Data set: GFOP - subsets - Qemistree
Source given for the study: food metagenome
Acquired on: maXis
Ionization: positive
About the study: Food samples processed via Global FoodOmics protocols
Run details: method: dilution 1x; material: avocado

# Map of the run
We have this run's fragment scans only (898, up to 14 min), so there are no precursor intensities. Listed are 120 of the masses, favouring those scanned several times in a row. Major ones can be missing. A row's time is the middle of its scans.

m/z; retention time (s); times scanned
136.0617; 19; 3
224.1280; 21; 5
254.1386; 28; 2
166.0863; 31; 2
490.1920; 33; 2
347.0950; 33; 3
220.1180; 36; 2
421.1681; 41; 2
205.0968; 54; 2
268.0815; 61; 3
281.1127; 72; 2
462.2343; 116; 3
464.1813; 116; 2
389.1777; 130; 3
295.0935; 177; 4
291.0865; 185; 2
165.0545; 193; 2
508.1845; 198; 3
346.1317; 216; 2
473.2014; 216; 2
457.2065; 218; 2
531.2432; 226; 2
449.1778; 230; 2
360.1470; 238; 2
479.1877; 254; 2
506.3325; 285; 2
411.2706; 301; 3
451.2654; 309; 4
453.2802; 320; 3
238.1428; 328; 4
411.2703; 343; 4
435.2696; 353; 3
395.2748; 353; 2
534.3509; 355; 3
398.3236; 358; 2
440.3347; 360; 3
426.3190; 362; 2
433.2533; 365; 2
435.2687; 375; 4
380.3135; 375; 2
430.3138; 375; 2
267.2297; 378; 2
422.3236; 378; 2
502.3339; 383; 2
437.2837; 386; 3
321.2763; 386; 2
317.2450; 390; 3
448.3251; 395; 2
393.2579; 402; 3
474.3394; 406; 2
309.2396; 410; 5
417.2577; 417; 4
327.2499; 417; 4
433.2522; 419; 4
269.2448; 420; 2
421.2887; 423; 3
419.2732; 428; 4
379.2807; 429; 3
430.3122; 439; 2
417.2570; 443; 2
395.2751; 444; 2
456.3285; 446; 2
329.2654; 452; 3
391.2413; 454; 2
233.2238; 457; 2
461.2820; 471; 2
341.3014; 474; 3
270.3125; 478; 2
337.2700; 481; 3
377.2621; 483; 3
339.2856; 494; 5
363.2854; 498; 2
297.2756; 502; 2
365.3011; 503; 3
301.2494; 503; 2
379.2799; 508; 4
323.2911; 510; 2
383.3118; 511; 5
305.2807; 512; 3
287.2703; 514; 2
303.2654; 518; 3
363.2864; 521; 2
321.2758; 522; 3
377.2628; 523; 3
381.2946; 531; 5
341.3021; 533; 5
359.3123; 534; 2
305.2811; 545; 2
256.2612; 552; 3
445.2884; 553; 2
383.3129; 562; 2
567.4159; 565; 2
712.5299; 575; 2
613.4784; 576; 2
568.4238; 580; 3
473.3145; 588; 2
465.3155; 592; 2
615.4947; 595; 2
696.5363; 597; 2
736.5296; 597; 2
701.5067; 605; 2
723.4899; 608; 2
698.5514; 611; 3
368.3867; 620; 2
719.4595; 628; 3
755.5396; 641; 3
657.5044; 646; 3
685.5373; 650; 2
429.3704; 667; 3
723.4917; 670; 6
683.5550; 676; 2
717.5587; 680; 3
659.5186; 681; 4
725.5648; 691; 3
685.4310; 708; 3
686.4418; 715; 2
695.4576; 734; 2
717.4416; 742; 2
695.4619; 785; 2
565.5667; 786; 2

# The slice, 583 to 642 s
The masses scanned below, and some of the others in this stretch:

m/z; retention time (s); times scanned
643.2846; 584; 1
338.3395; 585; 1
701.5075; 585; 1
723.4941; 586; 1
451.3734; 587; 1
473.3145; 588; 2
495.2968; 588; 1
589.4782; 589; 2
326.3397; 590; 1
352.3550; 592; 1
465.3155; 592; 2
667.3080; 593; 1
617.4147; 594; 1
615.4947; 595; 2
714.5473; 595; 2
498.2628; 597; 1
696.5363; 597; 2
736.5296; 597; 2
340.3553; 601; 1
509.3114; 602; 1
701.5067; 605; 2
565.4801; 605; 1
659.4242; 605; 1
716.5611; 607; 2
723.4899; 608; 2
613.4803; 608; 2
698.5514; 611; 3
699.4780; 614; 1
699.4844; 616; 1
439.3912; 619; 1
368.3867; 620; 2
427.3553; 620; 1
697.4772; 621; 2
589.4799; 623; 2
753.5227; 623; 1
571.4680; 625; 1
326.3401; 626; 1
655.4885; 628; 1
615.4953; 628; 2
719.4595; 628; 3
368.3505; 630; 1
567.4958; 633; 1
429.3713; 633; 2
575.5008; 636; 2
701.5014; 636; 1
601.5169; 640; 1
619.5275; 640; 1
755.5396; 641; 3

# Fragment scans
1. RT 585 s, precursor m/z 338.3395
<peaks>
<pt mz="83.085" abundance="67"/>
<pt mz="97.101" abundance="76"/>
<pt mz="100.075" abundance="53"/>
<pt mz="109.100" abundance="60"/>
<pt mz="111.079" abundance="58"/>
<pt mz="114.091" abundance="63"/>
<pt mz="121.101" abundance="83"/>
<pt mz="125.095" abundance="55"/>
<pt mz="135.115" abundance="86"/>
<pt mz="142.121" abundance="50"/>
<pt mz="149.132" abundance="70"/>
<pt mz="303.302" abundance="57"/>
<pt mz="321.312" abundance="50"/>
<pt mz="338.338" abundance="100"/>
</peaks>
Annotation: Best ion formula, uncertain: C22H44NO+.
Peak formulas, by exact mass:
- 83.085 = C6H11+
- 97.101 = C7H13+
- 100.075 = C5H10NO+
- 109.100 = C8H13+
- 111.079 = C7H11O+
- 114.091 = C6H12NO+
- 121.101 = C9H13+
- 125.095 = C8H13O+
- 135.115 = C10H15+
- 142.121 = C8H16NO+
- 149.132 = C11H17+
- 303.302 = C22H39+ (H2O + NH3 lost)
- 321.312 = C22H41O+ (NH3 lost)
- 338.338 = precursor

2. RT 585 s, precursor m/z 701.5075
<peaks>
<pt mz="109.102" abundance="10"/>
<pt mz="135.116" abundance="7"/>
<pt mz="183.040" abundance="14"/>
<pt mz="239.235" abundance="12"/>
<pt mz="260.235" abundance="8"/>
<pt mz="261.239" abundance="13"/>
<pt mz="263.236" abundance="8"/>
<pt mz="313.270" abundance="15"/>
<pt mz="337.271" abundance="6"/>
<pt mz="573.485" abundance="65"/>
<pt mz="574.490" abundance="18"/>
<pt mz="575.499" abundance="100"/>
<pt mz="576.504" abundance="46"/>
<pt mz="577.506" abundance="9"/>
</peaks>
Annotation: Tentatively 1-palmitoyl-2-linoleoyl-glycero-3-phosphoethanol, CCCCCC=CCC=CCCCCCCCC(=O)OC(COC(=O)CCCCCCCCCCCCCCC)COP(=O)(O)OCC or a related isomer (C39H73O8P, [M+H]+). Class: Glycerophospholipids.
Peak formulas, by exact mass:
- 109.102 = C8H13+
- 135.116 = C10H15+
- 183.040 = C5H12O5P+
- 239.235 = C16H31O+
- 263.236 = C18H31O+
- 313.270 = C19H37O3+
- 337.271 = C21H37O3+

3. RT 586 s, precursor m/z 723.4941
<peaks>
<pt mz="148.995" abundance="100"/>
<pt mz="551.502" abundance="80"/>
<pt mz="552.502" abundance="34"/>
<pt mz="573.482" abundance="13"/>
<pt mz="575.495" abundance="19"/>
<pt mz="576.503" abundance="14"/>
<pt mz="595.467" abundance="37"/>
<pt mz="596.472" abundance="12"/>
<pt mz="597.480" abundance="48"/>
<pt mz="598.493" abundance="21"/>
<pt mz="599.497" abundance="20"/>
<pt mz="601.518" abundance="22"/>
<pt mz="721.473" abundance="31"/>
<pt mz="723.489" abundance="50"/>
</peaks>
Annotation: Appears at about the same time as scan 2, and the two masses fit one molecule, C39H73O8P, as [M+H]+ there and [M+Na]+ here. The ion is then C39H73NaO8P+.
Peak formulas, by exact mass:
- 601.518 = C37H70NaO4+
- 723.489 = precursor

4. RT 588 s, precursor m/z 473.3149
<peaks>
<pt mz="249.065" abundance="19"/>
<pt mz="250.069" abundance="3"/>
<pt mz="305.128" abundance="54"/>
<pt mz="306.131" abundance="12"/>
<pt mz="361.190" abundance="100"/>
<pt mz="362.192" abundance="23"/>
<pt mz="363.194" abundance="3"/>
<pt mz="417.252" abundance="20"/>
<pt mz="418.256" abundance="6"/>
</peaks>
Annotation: Likely formula C29H45O3P ([M+H]+, ion C29H46O3P+).
Ranked candidates for C29H45O3P [M+H]+:
- 0.25 CC(C)(C)c1ccc(OP(C)(=O)Oc2ccc(C(C)(C)C)cc2C(C)(C)C)c(C(C)(C)C)c1
- 0.14 bis(2,4-ditert-butylphenyl) methyl phosphite, COP(Oc1ccc(C(C)(C)C)cc1C(C)(C)C)Oc1ccc(C(C)(C)C)cc1C(C)(C)C
- 0.11 Cc1cc(C(C)(C)C)c(OP(O)Oc2ccc(C(C)(C)C)cc2C(C)(C)C)c(C(C)(C)C)c1
- 0.50 none of these
Peak formulas, by exact mass:
- 249.065 = C13H14O3P+
- 305.128 = C17H22O3P+
- 361.190 = C21H30O3P+
- 417.252 = C25H38O3P+ (C4H8 lost)

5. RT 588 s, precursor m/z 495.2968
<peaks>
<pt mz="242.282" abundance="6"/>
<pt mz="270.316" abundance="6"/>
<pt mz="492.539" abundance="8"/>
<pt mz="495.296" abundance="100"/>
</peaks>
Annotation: Elutes with scan 4, and the two masses fit one molecule, C29H45O3P, as [M+H]+ there and [M+Na]+ here. From this scan alone: Best ion formula, uncertain: C33H39N2O2+. A better scan would help confirm this.

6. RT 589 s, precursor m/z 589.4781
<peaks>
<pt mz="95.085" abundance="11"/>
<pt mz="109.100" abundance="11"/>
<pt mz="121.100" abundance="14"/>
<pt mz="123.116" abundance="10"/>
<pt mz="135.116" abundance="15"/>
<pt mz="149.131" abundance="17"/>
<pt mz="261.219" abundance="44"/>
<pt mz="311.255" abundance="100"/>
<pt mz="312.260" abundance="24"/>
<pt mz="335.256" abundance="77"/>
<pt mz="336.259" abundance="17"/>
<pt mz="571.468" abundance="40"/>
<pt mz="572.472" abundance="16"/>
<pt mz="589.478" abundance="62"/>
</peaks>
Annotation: Likely formula C37H64O5 ([M+H]+, ion C37H65O5+). A better scan would help confirm this.
Peak formulas, by exact mass:
- 95.085 = C7H11+
- 109.100 = C8H13+
- 121.100 = C9H13+
- 123.116 = C9H15+
- 135.116 = C10H15+
- 149.131 = C11H17+
- 261.219 = C18H29O+
- 311.255 = C19H35O3+
- 335.256 = C21H35O3+
- 571.468 = C37H63O4+ (H2O lost)
- 589.478 = precursor

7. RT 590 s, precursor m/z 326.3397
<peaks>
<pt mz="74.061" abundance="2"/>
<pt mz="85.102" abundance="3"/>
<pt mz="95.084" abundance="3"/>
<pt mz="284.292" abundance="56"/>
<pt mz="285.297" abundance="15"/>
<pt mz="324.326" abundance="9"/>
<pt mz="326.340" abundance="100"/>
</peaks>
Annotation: Likely formula C21H43NO ([M+H]+, ion C21H44NO+). Class: Fatty Acyls.
Ranked candidates for C21H43NO [M+H]+:
- 0.33 N-propan-2-yloctadecanamide, CCCCCCCCCCCCCCCCCC(=O)NC(C)C
- 0.03 16-methyl-N-propan-2-ylheptadecanamide, CC(C)CCCCCCCCCCCCCCC(=O)NC(C)C
- 0.64 none of these
Peak formulas, by exact mass:
- 74.061 = C3H8NO+
- 85.102 = C6H13+
- 95.084 = C7H11+
- 284.292 = C18H38NO+ (C3H6 lost)
- 326.340 = precursor

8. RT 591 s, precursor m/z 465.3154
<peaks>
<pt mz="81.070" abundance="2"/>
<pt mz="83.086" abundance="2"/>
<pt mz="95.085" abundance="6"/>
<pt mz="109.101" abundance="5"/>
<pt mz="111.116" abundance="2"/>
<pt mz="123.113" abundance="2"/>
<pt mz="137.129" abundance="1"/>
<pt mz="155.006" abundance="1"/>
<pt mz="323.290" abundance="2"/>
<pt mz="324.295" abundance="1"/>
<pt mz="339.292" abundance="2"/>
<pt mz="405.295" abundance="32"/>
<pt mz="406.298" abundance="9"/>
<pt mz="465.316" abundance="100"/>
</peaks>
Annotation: Likely formula C25H46O6 ([M+Na]+, ion C25H46NaO6+).
Peak formulas, by exact mass:
- 81.070 = C6H9+
- 83.086 = C6H11+
- 109.101 = C8H13+
- 111.116 = C8H15+
- 323.290 = C19H40NaO2+
- 339.292 = C21H39O3+
- 405.295 = C23H42NaO4+ (C2H4O2 lost)
- 465.316 = precursor

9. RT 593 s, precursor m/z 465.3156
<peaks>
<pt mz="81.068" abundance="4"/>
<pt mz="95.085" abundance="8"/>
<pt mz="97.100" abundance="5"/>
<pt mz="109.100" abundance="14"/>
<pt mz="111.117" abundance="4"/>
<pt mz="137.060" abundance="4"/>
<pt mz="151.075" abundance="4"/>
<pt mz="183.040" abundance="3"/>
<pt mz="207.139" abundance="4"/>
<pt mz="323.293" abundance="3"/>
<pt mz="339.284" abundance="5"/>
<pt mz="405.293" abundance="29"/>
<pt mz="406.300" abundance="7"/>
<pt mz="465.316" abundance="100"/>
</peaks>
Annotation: Likely formula C25H46O6 ([M+Na]+, ion C25H46NaO6+).
Peak formulas, by exact mass:
- 95.085 = C7H11+
- 97.100 = C7H13+
- 111.117 = C8H15+
- 137.060 = C8H9O2+
- 207.139 = C13H19O2+
- 339.284 = C19H40NaO3+
- 405.293 = C23H42NaO4+ (C2H4O2 lost)
- 465.316 = precursor

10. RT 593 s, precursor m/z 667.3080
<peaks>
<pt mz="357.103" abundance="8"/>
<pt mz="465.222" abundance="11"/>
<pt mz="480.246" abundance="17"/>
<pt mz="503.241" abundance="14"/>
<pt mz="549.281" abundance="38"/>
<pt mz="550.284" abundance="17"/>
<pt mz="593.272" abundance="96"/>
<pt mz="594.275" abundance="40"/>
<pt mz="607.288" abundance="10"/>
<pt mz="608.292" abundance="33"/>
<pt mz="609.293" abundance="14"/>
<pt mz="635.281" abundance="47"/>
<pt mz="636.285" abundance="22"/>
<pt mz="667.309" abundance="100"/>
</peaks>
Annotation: Likely formula C38H42N4O7 ([M+H]+, ion C38H43N4O7+). Class: Tetrapyrroles and derivatives.
Ranked candidates for C38H42N4O7 [M+H]+:
- 0.23 COC(=O)CCC1=C(C)c2cc3[nH]c(cc4nc(cc5[nH]c(cc1n2)c(C)c5CCC(=O)OC)C(CCC(=O)OC)=C4C)c(C)c3C(C)=O
- 0.05 C=Cc1c2[nH]c(c1C)C=C1N=C(C(=C(O)C(=O)OC)C3=NC(=CC4=NC(=C2)C(C)=C4CC)C(C)=C3C(=O)OC)C(CCC(=O)OCC)C1C
- 0.04 CCC1=C(C)C2=NC1=CC1=C(C)C3=C(O)C(C)(C(=O)OC)C(=C4NC(=CC5=NC(=C2)C(CC(=O)OC)=C5C)C(C)C4CCC(=O)OC)C3=N1
- 0.68 none of these
Peak formulas, by exact mass:
- 357.103 = C25H13N2O+
- 480.246 = C27H34N3O5+
- 593.272 = C35H37N4O5+ (C3H6O2 lost)
- 607.288 = C36H39N4O5+ (C2H4O2 lost)
- 635.281 = C37H39N4O6+ (CH4O lost)
- 667.309 = precursor

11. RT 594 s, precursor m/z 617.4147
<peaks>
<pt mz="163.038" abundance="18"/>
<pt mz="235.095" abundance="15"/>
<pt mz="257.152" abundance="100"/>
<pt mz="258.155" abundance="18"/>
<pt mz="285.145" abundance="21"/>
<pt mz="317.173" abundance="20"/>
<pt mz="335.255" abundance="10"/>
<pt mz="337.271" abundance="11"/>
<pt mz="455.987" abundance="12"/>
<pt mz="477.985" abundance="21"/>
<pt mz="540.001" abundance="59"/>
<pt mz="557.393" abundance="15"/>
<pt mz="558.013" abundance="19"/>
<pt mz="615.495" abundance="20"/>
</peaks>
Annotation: Best ion formula, uncertain: C40H57O5+.
Peak formulas, by exact mass:
- 163.038 = C9H7O3+
- 235.095 = C13H15O4+
- 257.152 = C17H21O2+
- 285.145 = C18H21O3+
- 317.173 = C19H25O4+
- 335.255 = C21H35O3+
- 337.271 = C21H37O3+
- 557.393 = C38H53O3+ (C2H4O2 lost)

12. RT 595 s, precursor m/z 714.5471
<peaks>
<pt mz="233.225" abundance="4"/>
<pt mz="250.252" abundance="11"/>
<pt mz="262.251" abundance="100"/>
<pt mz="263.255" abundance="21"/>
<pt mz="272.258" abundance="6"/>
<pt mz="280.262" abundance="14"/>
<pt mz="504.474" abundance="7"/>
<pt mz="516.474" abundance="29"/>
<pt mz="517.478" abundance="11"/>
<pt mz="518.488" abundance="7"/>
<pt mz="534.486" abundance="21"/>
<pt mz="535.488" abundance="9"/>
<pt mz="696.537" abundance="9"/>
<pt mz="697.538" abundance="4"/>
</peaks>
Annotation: Tentatively the lipid HexCer 34:2;O3 (C40H75NO9, [M+H]+).
Peak formulas, by exact mass:
- 233.225 = C17H29+
- 250.252 = C17H32N+
- 262.251 = C18H32N+
- 272.258 = C16H34NO2+
- 280.262 = C18H34NO+
- 504.474 = C33H62NO2+
- 516.474 = C34H62NO2+
- 518.488 = C34H64NO2+
- 534.486 = C34H64NO3+
- 696.537 = C40H74NO8+ (H2O lost)

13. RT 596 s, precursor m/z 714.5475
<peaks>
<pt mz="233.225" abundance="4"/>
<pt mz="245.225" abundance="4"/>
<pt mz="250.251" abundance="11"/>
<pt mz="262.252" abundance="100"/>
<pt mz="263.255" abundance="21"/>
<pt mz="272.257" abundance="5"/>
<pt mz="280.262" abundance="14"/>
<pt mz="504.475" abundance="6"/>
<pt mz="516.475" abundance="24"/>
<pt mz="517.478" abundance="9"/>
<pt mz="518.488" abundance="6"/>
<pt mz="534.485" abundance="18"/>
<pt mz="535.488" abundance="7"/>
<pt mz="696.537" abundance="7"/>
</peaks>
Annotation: Tentatively the lipid HexCer 34:2;O3 (C40H75NO9, [M+H]+).
Peak formulas, by exact mass:
- 233.225 = C17H29+
- 250.251 = C17H32N+
- 262.252 = C18H32N+
- 272.257 = C16H34NO2+
- 280.262 = C18H34NO+
- 504.475 = C33H62NO2+
- 516.475 = C34H62NO2+
- 518.488 = C34H64NO2+
- 534.485 = C34H64NO3+
- 696.537 = C40H74NO8+ (H2O lost)

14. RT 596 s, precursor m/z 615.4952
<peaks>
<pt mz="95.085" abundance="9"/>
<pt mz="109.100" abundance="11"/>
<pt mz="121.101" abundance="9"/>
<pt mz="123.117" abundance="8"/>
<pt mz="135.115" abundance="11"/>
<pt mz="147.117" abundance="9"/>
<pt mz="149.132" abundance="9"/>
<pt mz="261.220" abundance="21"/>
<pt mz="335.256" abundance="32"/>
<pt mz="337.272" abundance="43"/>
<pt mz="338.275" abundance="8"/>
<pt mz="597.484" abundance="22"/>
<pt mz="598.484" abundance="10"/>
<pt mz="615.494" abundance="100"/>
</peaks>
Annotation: Best ion formula, uncertain: C39H67O5+.
Peak formulas, by exact mass:
- 95.085 = C7H11+
- 109.100 = C8H13+
- 121.101 = C9H13+
- 123.117 = C9H15+
- 135.115 = C10H15+
- 147.117 = C11H15+
- 149.132 = C11H17+
- 261.220 = C18H29O+
- 335.256 = C21H35O3+
- 337.272 = C21H37O3+
- 597.484 = C39H65O4+ (H2O lost)
- 615.494 = precursor

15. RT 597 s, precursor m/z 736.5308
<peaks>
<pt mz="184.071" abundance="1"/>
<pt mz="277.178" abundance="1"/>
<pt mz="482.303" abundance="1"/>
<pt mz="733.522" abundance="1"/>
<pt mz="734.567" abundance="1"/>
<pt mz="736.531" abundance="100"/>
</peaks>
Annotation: Elutes with scan 12, and together they fit one molecule, C40H75NO9, as [M+H]+ there and [M+Na]+ here. From this scan alone: Best ion formula, uncertain: C42H75NO7P+. A better scan would help confirm this.
Peak formulas, by exact mass:
- 184.071 = C5H15NO4P+
- 277.178 = C17H25O3+
- 482.303 = C26H45NO5P+
- 736.531 = precursor

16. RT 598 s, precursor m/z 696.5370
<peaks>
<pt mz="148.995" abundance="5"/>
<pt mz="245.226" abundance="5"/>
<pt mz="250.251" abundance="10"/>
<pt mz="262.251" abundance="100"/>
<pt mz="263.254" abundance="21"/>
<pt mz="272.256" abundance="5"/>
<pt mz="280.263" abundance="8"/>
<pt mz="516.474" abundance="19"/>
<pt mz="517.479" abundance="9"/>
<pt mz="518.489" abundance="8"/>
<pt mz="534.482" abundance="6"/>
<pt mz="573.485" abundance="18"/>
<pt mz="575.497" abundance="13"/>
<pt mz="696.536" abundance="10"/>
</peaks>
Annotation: Appears at about the same time as scan 12, and together they fit one molecule, C40H75NO9, as [M+H]+ there and [M+H-H2O]+ here. The ion is then C40H74NO8+.
Peak formulas, by exact mass:
- 245.226 = C18H29+
- 250.251 = C17H32N+
- 262.251 = C18H32N+
- 272.256 = C16H34NO2+
- 280.263 = C18H34NO+
- 516.474 = C34H62NO2+
- 518.489 = C34H64NO2+
- 573.485 = C37H65O4+
- 575.497 = C37H67O4+
- 696.536 = precursor

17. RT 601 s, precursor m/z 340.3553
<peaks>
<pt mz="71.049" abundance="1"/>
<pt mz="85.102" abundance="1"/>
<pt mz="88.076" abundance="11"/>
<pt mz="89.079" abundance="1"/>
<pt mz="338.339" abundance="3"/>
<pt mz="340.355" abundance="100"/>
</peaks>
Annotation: Ion formula C22H46NO+; adduct and structure open. A better scan would help confirm this.
Ranked candidates for C22H45NO [M+H]+:
- 0.10 Docosanamide, CCCCCCCCCCCCCCCCCCCCCC(N)=O
- 0.03 4-octadecylmorpholine, CCCCCCCCCCCCCCCCCCN1CCOCC1
- 0.87 none of these
Peak formulas, by exact mass:
- 71.049 = C4H7O+
- 85.102 = C6H13+
- 88.076 = C4H10NO+
- 340.355 = precursor

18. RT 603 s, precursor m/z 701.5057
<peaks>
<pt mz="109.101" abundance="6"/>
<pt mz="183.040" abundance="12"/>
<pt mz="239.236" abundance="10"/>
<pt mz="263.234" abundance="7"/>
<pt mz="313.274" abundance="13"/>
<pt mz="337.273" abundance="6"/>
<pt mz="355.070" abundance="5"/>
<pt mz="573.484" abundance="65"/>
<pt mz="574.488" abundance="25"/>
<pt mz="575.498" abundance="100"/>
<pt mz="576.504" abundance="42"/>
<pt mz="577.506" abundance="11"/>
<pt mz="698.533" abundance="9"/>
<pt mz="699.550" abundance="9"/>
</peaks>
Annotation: Tentatively 1-palmitoyl-2-linoleoyl-glycero-3-phosphoethanol, CCCCCC=CCC=CCCCCCCCC(=O)OC(COC(=O)CCCCCCCCCCCCCCC)COP(=O)(O)OCC or a related isomer (C39H73O8P, [M+H]+). Class: Glycerophospholipids.
Peak formulas, by exact mass:
- 109.101 = C8H13+
- 183.040 = C5H12O5P+
- 239.236 = C16H31O+
- 263.234 = C18H31O+
- 313.274 = C19H37O3+
- 337.273 = C21H37O3+

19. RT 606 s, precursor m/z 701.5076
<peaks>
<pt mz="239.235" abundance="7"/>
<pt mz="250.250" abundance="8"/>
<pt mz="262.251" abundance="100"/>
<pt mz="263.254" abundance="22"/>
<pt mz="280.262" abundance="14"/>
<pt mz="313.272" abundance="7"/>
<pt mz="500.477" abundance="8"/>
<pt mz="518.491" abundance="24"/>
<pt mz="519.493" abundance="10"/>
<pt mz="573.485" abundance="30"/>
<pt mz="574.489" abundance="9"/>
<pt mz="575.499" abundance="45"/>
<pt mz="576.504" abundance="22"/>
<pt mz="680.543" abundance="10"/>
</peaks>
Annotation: Best ion formula, uncertain: C39H74O8P+. Much of the strong signal is not assigned to this ion.

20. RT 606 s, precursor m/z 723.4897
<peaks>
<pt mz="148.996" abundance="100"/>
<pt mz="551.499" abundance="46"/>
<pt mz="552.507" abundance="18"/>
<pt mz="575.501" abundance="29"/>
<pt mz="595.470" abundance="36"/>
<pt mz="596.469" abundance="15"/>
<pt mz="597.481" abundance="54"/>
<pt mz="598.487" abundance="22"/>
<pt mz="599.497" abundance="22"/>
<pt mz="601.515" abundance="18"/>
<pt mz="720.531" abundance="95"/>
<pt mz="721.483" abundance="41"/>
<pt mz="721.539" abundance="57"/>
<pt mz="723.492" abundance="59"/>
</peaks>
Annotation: Appears at about the same time as scan 18, and together they fit one molecule, C39H73O8P, as [M+H]+ there and [M+Na]+ here. That would make the ion C39H73NaO8P+.
Ranked candidates for C39H73O8P [M+Na]+:
- 0.29 1-palmitoyl-2-linoleoyl-glycero-3-phosphoethanol, CCCCCC=CCC=CCCCCCCCC(=O)OC(COC(=O)CCCCCCCCCCCCCCC)COP(=O)(O)OCC
- 0.12 CCCCCC=CCC=CCCCCCCCC(=O)OCC(COP(=O)(O)OCC)OC(=O)CCCCCCCCCCCCCCC
- 0.07 CCCCCC=CCC=CCCCCCCCC(=O)OC(COC(=O)C(C)CCCCCCCCCCCCC)COP(=O)(O)OCC
- 0.04 CCCCCC=CCC=CCCCCCCCCCC(=O)OC(COC(=O)CCCCCCCCCCCCC)COP(=O)(O)OCC
- 0.48 none of these
Peak formulas, by exact mass:
- 148.996 = C2H7NaO4P+
- 723.492 = precursor

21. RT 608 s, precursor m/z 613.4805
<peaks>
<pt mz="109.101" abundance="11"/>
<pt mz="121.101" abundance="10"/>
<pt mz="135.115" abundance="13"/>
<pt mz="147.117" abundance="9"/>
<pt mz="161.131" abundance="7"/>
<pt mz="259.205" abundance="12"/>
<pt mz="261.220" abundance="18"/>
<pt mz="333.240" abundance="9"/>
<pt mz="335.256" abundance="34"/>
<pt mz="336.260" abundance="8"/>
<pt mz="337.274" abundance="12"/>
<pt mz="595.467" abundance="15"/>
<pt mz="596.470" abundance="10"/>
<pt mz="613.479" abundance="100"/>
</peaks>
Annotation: Likely formula C39H64O5 ([M+H]+, ion C39H65O5+). Class: Glycerolipids.
Peak formulas, by exact mass:
- 109.101 = C8H13+
- 121.101 = C9H13+
- 135.115 = C10H15+
- 147.117 = C11H15+
- 161.131 = C12H17+
- 259.205 = C18H27O+
- 261.220 = C18H29O+
- 333.240 = C21H33O3+
- 335.256 = C21H35O3+
- 337.274 = C21H37O3+
- 595.467 = C39H63O4+ (H2O lost)
- 613.479 = precursor

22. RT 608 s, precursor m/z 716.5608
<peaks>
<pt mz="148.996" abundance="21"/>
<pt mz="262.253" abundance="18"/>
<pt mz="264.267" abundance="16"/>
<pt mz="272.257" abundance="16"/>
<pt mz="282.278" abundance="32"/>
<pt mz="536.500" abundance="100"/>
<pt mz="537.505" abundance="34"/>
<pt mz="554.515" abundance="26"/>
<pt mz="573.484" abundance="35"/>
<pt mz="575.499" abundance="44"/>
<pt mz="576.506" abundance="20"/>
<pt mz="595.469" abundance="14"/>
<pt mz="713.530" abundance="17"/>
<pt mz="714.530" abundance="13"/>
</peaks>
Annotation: Mass differences fit C6H10O5 to 554.515, C6H12O6 to 536.500. Tentative formulas, best first: C40H79NO7P+, score 0.42. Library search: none.

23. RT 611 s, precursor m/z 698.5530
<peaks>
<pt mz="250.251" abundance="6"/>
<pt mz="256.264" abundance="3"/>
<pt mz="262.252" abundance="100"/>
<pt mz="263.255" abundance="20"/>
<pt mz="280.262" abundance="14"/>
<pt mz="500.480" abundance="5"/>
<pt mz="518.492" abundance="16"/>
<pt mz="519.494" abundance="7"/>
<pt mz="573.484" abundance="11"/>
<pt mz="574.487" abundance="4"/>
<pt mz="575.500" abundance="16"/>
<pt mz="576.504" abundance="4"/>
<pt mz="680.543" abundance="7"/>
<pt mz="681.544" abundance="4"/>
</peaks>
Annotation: Likely formula C40H75NO8 ([M+H]+, ion C40H76NO8+). Class: Sphingolipids.
Peak formulas, by exact mass:
- 250.251 = C17H32N+
- 262.252 = C18H32N+
- 280.262 = C18H34NO+
- 500.480 = C34H62NO+
- 518.492 = C34H64NO2+
- 573.484 = C37H65O4+
- 575.500 = C37H67O4+
- 680.543 = C40H74NO7+ (H2O lost)

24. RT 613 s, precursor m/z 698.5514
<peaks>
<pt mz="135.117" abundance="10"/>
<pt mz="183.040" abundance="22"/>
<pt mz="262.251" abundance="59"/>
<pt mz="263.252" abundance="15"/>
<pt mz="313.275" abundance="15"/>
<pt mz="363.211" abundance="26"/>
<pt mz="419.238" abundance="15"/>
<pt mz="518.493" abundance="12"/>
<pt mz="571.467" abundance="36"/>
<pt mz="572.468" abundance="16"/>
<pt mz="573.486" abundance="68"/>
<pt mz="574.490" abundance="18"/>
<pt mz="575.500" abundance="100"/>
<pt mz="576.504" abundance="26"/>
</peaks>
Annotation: Likely formula C40H75NO8 ([M+H]+, ion C40H76NO8+). Class: Sphingolipids.
Peak formulas, by exact mass:
- 135.117 = C10H15+
- 262.251 = C18H32N+
- 313.275 = C19H37O3+
- 518.493 = C34H64NO2+
- 571.467 = C37H63O4+
- 573.486 = C37H65O4+
- 575.500 = C37H67O4+

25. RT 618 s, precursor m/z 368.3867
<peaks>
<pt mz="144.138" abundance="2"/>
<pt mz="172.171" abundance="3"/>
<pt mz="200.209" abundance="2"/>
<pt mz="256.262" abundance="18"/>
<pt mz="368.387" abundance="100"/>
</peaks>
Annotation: Tentatively N-octylhexadecanamide, CCCCCCCCCCCCCCCC(=O)NCCCCCCCC or a related isomer (C24H49NO, [M+H]+). Class: Fatty Acyls.
Peak formulas, by exact mass:
- 144.138 = C8H18NO+
- 172.171 = C10H22NO+
- 256.262 = C16H34NO+
- 368.387 = precursor

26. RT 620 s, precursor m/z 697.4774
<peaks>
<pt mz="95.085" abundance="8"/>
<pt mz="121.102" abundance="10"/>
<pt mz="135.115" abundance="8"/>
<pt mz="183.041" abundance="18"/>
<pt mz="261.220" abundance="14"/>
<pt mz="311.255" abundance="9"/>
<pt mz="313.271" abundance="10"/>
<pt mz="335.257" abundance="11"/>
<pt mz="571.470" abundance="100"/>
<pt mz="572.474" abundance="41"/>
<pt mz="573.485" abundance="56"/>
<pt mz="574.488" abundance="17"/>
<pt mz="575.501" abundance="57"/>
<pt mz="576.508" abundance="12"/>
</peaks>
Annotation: Tentatively CCC=CCC=CCC=CCCCCCCCC(=O)OC(COC(=O)CCCCCCCC=CCCCCCC)COP(=O)(O)OCC or a related isomer (C39H69O8P, [M+H]+). Class: Glycerophospholipids.
Ranked candidates for C39H69O8P [M+H]+:
- 0.23 CCC=CCC=CCC=CCCCCCCCC(=O)OC(COC(=O)CCCCCCCC=CCCCCCC)COP(=O)(O)OCC
- 0.06 CCC=CCC=CCC=CCCCCCCCCCC(=O)OC(COC(=O)CCCCCCCC=CCCCC)COP(=O)(O)OCC
- 0.04 CCC=CCC=CCC=CCCCCCCCC(=O)OCC(COP(=O)(O)OCC)OC(=O)CCCCCCCC=CCCCCCC (in silico)
- 0.67 none of these
Peak formulas, by exact mass:
- 95.085 = C7H11+
- 121.102 = C9H13+
- 135.115 = C10H15+
- 183.041 = C5H12O5P+
- 261.220 = C18H29O+
- 311.255 = C19H35O3+
- 313.271 = C19H37O3+
- 335.257 = C21H35O3+

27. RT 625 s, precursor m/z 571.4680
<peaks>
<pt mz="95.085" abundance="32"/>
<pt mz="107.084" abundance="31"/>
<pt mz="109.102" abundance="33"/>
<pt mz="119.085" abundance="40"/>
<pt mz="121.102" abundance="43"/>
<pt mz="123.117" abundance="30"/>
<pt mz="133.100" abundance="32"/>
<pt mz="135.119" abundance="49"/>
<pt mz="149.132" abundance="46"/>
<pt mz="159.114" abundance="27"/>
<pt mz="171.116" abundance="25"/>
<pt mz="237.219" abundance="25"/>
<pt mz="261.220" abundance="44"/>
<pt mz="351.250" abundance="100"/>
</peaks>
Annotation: By mass alone: 121.102 C9H13+, 109.102 C8H13+. No confident formula. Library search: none.

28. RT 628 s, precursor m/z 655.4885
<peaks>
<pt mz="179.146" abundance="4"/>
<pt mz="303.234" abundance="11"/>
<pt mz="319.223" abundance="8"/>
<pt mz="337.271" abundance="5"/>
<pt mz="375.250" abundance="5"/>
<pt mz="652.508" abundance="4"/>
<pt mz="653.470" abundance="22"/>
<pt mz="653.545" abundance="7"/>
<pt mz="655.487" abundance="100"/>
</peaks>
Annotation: Best ion formula, uncertain: C39H68NaO6+.

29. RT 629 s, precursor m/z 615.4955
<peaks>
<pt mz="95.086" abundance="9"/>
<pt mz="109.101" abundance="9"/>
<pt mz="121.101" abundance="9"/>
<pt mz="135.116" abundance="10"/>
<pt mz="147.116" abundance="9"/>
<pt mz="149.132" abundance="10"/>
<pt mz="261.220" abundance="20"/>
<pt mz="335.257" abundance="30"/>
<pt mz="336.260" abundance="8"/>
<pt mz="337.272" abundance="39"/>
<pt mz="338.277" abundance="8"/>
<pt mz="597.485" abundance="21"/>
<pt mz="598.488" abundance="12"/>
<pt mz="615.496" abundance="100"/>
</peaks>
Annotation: Best ion formula, uncertain: C39H67O5+.
Peak formulas, by exact mass:
- 95.086 = C7H11+
- 109.101 = C8H13+
- 121.101 = C9H13+
- 135.116 = C10H15+
- 147.116 = C11H15+
- 149.132 = C11H17+
- 261.220 = C18H29O+
- 335.257 = C21H35O3+
- 337.272 = C21H37O3+
- 597.485 = C39H65O4+ (H2O lost)
- 615.496 = precursor

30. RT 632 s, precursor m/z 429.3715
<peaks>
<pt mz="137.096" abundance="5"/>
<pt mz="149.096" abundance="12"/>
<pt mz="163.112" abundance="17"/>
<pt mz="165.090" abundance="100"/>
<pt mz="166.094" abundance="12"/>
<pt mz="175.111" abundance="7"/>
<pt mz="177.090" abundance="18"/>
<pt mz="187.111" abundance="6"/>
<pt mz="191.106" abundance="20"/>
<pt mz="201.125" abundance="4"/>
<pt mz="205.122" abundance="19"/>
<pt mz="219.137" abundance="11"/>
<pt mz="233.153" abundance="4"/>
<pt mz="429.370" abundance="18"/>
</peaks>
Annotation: Ion formula C29H49O2+; adduct and structure open. Class: Prenol lipids.
Ranked candidates:
- 0.12 Cc1c(C)c2c(c(C)c1O)C=CC(C)(CCCC(C)CCCC(C)CCCC(C)C)O2 as [M+H]+
- 0.09 Tocopherylquinone, CC1=C(C)C(=O)C(CCC(C)(O)CCCC(C)CCCC(C)CCCC(C)C)=C(C)C1=O as [M+H-H2O]+
- 0.04 Cc1c(C)c2c(c(C)c1O)CCC(C)(CCCC(C)CCCC(C)CCCC(C)(C)O)O2 as [M+H-H2O]+
- 0.03 13-hydroxy-alpha-tocopherol, Cc1c(C)c2c(c(C)c1O)CCC(C)(CCCC(C)CCCC(C)CCCC(C)CO)O2 as [M+H-H2O]+
- 0.72 none of these
Peak formulas, by exact mass:
- 137.096 = C9H13O+
- 149.096 = C10H13O+
- 163.112 = C11H15O+
- 165.090 = C10H13O2+
- 175.111 = C12H15O+
- 177.090 = C11H13O2+
- 187.111 = C13H15O+
- 191.106 = C12H15O2+
- 201.125 = C14H17O+
- 205.122 = C13H17O2+
- 219.137 = C14H19O2+
- 429.370 = precursor

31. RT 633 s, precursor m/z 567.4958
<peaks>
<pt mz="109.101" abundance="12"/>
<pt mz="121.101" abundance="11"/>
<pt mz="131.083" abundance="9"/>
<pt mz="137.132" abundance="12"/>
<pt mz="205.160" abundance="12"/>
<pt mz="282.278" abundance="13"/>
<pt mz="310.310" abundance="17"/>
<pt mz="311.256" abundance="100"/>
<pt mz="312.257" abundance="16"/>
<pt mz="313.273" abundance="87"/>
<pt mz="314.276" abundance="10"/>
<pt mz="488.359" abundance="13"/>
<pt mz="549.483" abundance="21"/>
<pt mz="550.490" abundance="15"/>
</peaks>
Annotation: Best ion formula, uncertain: C35H67O5+.
Peak formulas, by exact mass:
- 109.101 = C8H13+
- 121.101 = C9H13+
- 137.132 = C10H17+
- 205.160 = C14H21O+
- 311.256 = C19H35O3+
- 313.273 = C19H37O3+
- 549.483 = C35H65O4+ (H2O lost)

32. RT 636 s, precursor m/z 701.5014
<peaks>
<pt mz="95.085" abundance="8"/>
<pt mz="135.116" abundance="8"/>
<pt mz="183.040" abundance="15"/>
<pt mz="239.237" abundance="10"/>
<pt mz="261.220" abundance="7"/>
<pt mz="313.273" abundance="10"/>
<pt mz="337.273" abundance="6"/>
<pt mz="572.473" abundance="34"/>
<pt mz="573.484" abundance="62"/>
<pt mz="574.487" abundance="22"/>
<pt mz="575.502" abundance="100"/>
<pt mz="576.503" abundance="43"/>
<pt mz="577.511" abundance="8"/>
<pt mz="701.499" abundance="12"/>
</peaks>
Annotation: Tentatively 1-palmitoyl-2-linoleoyl-glycero-3-phosphoethanol, CCCCCC=CCC=CCCCCCCCC(=O)OC(COC(=O)CCCCCCCCCCCCCCC)COP(=O)(O)OCC or a related isomer (C39H73O8P, [M+H]+). Class: Glycerophospholipids.
Peak formulas, by exact mass:
- 95.085 = C7H11+
- 135.116 = C10H15+
- 183.040 = C5H12O5P+
- 239.237 = C16H31O+
- 261.220 = C18H29O+
- 313.273 = C19H37O3+
- 337.273 = C21H37O3+
- 575.502 = C37H67O4+

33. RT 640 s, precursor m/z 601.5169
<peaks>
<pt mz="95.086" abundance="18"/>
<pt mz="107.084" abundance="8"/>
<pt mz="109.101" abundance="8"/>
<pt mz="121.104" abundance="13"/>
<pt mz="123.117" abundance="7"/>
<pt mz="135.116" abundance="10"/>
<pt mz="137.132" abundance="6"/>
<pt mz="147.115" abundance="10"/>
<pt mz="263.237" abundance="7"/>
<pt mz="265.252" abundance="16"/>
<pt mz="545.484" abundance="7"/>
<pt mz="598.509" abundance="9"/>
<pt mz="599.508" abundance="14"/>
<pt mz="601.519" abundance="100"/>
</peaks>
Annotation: Likely formula C39H70O5 ([M+H-H2O]+, ion C39H69O4+).
Peak formulas, by exact mass:
- 95.086 = C7H11+
- 107.084 = C8H11+
- 109.101 = C8H13+
- 123.117 = C9H15+
- 135.116 = C10H15+
- 137.132 = C10H17+
- 147.115 = C11H15+
- 263.237 = C18H31O+
- 265.252 = C18H33O+
- 601.519 = precursor

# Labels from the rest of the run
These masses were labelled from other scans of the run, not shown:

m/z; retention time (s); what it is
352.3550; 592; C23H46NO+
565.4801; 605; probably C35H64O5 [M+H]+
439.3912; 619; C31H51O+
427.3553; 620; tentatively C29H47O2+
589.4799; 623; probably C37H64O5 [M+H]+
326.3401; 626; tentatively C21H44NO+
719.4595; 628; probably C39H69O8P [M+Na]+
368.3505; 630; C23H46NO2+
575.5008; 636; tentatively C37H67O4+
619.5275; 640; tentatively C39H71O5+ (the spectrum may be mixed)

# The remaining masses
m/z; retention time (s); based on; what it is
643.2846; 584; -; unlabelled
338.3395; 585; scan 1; tentatively C22H44NO+
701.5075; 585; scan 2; tentatively 1-palmitoyl-2-linoleoyl-glycero-3-phosphoethanol or an isomer, C39H73O8P [M+H]+
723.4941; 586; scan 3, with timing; probably [M+Na]+ of the molecule that gives 701.5075 (C39H73O8P)
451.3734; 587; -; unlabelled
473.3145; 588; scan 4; probably C29H45O3P [M+H]+
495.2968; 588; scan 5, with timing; tentatively C33H39N2O2+, though it may just be [M+Na]+ of the molecule that gives 473.3145 (C29H45O3P)
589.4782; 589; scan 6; probably C37H64O5 [M+H]+
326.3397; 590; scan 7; probably C21H43NO [M+H]+
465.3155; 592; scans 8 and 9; probably C25H46O6 [M+Na]+
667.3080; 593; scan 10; probably C38H42N4O7 [M+H]+
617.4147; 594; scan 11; tentatively C40H57O5+
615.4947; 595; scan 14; tentatively C39H67O5+
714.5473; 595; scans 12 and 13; tentatively HexCer 34:2;O3, C40H75NO9 [M+H]+
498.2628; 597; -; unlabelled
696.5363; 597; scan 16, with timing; probably [M+H-H2O]+ of the molecule that gives 714.5473 (tentatively HexCer 34:2;O3)
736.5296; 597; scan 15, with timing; tentatively C42H75NO7P+, though it may just be [M+Na]+ of the molecule that gives 714.5473 (tentatively HexCer 34:2;O3)
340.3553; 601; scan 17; probably C22H46NO+
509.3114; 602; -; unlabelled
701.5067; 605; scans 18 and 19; tentatively 1-palmitoyl-2-linoleoyl-glycero-3-phosphoethanol or an isomer, C39H73O8P [M+H]+
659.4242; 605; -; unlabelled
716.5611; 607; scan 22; unlabelled
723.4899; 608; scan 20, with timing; probably [M+Na]+ of the molecule that gives 701.5067 (C39H73O8P)
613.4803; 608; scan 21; probably C39H64O5 [M+H]+
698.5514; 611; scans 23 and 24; probably C40H75NO8 [M+H]+
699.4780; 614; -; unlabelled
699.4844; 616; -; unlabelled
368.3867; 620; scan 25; tentatively N-octylhexadecanamide or an isomer, C24H49NO [M+H]+, usually a lab contaminant
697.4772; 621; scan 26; tentatively CCC=CCC=CCC=CCCCCCCCC(=O)OC(COC(=O)CCCCCCCC=CCCCCCC)COP(=O)(O)OCC or an isomer, C39H69O8P [M+H]+
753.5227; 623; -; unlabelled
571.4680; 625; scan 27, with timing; probably [M+H-H2O]+ of the molecule that gives 589.4799 (C37H64O5)
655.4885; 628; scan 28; tentatively C39H68NaO6+
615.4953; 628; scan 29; tentatively C39H67O5+
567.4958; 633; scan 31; tentatively C35H67O5+
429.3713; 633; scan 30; C29H49O2+
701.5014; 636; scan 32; tentatively 1-palmitoyl-2-linoleoyl-glycero-3-phosphoethanol or an isomer, C39H73O8P [M+H]+
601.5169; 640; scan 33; probably C39H70O5 [M+H-H2O]+
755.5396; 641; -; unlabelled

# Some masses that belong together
- At 585 s, 2 masses probably come from one molecule, tentatively 1-palmitoyl-2-linoleoyl-glycero-3-phosphoethanol or an isomer (C39H73O8P): 701.5075 [M+H]+ and 723.4941 [M+Na]+.
- At 595 s, 2 masses probably come from one molecule, tentatively HexCer 34:2;O3 (C40H75NO9): 714.5473 [M+H]+ and 696.5363 [M+H-H2O]+.
- At 605 s, 2 masses probably come from one molecule, tentatively 1-palmitoyl-2-linoleoyl-glycero-3-phosphoethanol or an isomer (C39H73O8P): 701.5067 [M+H]+ and 723.4899 [M+Na]+.
- At 623 s, 2 masses probably come from one molecule, C37H64O5: 589.4799 [M+H]+ and 571.4680 [M+H-H2O]+.